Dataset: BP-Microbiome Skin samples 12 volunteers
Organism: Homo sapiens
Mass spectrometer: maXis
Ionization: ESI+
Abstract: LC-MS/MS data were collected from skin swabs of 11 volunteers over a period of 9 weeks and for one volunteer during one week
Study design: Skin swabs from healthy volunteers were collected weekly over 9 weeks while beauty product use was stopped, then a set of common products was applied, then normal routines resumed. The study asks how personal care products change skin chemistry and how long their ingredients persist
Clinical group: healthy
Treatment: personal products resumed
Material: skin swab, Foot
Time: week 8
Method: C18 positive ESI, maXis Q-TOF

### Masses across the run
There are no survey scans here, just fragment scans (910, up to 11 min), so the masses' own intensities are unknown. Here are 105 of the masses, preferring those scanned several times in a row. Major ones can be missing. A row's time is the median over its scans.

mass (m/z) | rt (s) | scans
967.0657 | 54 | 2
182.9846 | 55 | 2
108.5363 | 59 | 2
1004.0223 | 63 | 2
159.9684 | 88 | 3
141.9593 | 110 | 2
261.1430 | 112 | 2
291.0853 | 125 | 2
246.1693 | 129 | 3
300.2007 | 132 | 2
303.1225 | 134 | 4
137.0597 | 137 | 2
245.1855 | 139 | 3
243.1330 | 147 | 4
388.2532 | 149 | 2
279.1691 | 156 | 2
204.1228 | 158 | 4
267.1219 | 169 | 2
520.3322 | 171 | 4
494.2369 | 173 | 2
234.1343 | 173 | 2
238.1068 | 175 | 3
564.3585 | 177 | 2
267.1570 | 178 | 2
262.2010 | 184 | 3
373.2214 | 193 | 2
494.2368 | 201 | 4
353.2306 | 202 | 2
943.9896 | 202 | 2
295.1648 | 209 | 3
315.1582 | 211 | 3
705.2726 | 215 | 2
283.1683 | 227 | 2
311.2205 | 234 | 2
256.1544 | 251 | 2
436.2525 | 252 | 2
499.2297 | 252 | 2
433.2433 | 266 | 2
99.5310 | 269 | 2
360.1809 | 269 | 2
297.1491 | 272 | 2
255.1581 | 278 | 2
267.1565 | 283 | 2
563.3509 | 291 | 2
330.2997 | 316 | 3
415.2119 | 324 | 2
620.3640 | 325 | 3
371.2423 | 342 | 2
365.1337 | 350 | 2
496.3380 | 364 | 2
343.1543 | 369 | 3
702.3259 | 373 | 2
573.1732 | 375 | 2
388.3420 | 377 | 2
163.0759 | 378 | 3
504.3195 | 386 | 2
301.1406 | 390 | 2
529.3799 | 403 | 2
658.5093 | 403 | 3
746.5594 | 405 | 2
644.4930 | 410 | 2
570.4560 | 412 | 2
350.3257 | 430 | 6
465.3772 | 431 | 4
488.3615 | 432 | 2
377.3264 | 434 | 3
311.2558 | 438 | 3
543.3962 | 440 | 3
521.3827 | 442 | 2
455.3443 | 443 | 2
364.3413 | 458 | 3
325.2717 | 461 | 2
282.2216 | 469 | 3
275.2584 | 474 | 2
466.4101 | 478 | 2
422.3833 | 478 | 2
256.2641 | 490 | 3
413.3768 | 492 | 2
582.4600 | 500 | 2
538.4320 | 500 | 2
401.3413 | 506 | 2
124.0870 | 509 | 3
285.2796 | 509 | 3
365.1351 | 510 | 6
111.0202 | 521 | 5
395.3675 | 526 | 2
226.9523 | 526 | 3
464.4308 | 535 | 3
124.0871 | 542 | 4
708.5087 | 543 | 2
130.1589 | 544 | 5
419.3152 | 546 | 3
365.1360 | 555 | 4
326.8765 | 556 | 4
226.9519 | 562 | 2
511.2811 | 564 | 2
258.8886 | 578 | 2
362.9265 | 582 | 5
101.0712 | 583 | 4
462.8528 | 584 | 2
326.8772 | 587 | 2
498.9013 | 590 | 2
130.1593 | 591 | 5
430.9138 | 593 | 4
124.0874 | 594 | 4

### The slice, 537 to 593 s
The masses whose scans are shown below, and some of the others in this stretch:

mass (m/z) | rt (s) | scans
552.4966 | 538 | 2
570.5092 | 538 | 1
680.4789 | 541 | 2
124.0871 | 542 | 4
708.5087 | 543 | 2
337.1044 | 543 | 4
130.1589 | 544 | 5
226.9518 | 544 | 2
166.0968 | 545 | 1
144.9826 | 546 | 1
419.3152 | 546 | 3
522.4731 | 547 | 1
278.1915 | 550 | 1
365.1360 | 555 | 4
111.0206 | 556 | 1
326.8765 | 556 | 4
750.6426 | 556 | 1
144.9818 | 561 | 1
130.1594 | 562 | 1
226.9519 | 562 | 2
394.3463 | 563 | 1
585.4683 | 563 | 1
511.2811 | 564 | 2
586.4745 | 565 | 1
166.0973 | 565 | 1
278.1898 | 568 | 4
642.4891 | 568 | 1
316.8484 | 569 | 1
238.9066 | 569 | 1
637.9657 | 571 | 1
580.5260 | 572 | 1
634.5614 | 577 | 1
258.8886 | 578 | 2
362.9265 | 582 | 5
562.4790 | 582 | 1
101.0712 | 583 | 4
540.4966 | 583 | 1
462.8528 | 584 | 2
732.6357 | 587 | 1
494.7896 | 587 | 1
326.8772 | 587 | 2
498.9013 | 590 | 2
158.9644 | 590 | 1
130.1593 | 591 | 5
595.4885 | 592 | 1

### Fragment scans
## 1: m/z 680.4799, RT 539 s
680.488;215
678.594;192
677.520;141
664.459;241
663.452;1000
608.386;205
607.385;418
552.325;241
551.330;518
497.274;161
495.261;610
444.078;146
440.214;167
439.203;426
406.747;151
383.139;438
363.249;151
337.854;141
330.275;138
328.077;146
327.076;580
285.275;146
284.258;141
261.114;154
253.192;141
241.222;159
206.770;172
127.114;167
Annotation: Ion formula probably C42H67NO4P+. Estimated probability 0.57.
Peak formulas, by exact mass:
m/z 253.192 C12H30O3P+
m/z 327.076 C18H16O4P+
m/z 383.139 C22H24O4P+
m/z 439.203 C26H32O4P+
m/z 495.261 C30H40O4P+
m/z 551.330 C34H48O4P+
m/z 552.325 C33H47NO4P+
m/z 663.452 C42H64O4P+

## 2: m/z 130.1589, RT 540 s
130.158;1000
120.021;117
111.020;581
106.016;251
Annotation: Ion formula probably C8H20N+.

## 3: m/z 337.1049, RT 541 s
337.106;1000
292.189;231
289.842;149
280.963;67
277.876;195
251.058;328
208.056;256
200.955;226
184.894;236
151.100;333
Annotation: Tentative formulas, best first: C15H17N2O7+, score 0.11. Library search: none.

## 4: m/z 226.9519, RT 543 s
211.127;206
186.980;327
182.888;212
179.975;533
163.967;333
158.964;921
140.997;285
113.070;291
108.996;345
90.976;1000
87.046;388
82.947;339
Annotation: Reads as salt cluster ion. This scan alone may not settle the call. Estimated probability 0.78.

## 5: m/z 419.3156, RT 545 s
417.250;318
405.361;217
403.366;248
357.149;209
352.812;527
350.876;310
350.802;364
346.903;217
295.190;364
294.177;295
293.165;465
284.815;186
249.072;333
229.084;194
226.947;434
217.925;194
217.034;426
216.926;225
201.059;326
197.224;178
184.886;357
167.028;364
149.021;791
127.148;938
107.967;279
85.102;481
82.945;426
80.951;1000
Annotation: Ion formula probably C26H43O4+. Some main peaks are unassigned, so the spectrum may be mixed.

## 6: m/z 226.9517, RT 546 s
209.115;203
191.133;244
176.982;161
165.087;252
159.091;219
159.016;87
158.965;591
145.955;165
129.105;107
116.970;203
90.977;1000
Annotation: Reads as salt cluster ion. This scan alone may not settle the call. Estimated probability 0.78.

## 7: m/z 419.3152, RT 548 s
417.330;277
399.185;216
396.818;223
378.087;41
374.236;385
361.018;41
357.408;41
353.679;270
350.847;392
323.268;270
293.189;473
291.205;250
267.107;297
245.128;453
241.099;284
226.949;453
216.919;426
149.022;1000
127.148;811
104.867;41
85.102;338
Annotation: Ion C26H43O4+, likely [M+H]+ of C26H42O4; structure open. Some main peaks are unassigned, so the spectrum may be mixed.

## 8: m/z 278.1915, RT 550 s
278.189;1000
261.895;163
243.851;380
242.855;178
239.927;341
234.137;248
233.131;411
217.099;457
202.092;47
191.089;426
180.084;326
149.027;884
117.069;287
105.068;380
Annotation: Ion formula probably C20H24N+. This scan alone may not settle the call.

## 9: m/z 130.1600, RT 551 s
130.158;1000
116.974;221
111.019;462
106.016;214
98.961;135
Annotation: The ion is C8H20N+. This scan alone may not settle the call. Some main peaks are unassigned, so the spectrum may be mixed.

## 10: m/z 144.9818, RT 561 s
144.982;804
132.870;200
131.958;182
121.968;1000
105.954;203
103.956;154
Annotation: Ion formula probably C5H2N2NaS+. This scan alone may not settle the call. Some main peaks are unassigned, so the spectrum may be mixed.

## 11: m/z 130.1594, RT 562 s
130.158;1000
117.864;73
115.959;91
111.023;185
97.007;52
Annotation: Ion formula probably C8H20N+. This scan alone may not settle the call.

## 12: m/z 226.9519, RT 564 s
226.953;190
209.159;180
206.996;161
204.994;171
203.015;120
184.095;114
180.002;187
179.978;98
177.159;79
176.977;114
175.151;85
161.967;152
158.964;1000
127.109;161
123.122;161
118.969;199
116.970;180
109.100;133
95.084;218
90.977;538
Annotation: Reads as salt cluster ion. This scan alone may not settle the call. Estimated probability 0.95.

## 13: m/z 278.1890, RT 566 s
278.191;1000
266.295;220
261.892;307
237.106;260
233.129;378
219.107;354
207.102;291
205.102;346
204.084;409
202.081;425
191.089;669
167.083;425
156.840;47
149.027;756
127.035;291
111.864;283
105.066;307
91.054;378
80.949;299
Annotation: The ion is C20H24N+. This scan alone may not settle the call. Some main peaks are unassigned, so the spectrum may be mixed.

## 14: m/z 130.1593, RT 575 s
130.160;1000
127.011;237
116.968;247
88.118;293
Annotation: Ion formula probably C8H20N+.

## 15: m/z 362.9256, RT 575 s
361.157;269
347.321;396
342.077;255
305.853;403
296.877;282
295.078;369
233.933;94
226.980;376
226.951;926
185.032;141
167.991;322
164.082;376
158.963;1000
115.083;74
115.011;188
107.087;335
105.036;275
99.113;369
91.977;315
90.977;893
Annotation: Reads as salt cluster ion. This scan alone may not settle the call. Estimated probability 0.78.

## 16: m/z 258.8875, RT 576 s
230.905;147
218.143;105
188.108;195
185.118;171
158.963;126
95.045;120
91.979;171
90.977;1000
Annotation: Reads as inorganic or metal-containing ion. This scan alone may not settle the call. Estimated probability 0.77.

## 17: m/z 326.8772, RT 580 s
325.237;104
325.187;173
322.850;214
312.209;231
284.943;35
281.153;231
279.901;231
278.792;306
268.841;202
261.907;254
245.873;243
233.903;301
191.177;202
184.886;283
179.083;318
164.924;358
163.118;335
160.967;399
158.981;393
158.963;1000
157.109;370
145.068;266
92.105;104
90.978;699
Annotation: Reads as inorganic or metal-containing ion. This scan alone may not settle the call. Estimated probability 0.78.

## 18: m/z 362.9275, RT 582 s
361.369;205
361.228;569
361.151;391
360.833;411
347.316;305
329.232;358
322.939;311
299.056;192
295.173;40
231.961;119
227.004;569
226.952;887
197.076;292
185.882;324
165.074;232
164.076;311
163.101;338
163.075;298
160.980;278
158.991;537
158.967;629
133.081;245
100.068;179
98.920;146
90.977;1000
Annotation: Reads as salt cluster ion. This scan alone may not settle the call. Estimated probability 0.78.

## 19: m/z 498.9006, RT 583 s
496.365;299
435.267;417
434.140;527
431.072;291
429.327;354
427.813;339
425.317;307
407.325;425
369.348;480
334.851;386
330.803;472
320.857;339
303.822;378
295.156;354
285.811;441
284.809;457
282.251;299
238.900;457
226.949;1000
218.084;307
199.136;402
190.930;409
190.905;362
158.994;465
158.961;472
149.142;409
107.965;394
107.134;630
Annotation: Reads as salt cluster ion. This scan alone may not settle the call. Estimated probability 0.74.

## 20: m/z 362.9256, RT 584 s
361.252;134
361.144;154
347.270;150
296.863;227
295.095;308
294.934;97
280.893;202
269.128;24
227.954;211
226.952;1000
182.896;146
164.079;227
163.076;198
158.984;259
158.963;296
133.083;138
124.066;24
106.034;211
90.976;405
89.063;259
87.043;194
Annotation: Reads as salt cluster ion. This scan alone may not settle the call. Estimated probability 0.75.

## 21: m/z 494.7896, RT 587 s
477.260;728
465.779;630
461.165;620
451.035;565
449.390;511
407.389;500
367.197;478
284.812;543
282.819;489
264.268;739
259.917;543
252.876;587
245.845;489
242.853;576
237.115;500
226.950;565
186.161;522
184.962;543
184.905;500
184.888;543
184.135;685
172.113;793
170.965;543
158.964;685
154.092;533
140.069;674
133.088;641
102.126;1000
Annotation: Low-mass fragments fit 172.113 C12H14N+, 102.126 C6H16N+. No confident formula. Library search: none.

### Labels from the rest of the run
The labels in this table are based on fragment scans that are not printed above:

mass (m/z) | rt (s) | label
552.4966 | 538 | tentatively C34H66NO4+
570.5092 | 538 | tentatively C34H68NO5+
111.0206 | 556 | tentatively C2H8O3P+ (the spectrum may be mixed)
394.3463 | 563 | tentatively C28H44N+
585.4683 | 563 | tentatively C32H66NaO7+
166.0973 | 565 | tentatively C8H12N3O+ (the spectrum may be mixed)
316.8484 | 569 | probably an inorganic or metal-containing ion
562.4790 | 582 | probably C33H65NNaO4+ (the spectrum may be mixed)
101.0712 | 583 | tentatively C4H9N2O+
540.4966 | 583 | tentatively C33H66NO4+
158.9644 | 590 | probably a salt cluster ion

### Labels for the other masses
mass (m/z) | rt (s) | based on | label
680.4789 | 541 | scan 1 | tentatively C42H67NO4P+
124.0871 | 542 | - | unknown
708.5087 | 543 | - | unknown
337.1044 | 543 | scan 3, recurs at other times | unknown (perhaps background, or a peak's tail)
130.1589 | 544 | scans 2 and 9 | tentatively C8H20N+
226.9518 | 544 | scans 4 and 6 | probably a salt cluster ion
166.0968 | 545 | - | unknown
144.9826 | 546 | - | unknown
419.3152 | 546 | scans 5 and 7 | probably C26H42O4 [M+H]+ (the spectrum may be mixed)
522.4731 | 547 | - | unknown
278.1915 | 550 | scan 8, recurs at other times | tentatively C20H24N+ (perhaps background, or a peak's tail)
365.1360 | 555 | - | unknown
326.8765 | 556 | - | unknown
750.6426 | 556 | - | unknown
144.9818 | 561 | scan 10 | tentatively C5H2N2NaS+ (the spectrum may be mixed)
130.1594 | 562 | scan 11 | tentatively C8H20N+
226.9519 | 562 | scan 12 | probably a salt cluster ion
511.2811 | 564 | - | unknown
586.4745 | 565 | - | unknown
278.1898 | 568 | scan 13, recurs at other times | probably C20H24N+ (the spectrum may be mixed) (perhaps background, or a peak's tail)
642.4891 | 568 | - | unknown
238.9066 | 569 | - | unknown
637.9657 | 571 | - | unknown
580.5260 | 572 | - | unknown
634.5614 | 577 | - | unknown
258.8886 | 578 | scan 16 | probably an inorganic or metal-containing ion
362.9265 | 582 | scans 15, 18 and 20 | probably a salt cluster ion
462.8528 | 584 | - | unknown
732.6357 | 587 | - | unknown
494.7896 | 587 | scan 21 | unknown
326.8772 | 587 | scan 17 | probably an inorganic or metal-containing ion
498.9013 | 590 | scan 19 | probably a salt cluster ion
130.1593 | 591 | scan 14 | tentatively C8H20N+
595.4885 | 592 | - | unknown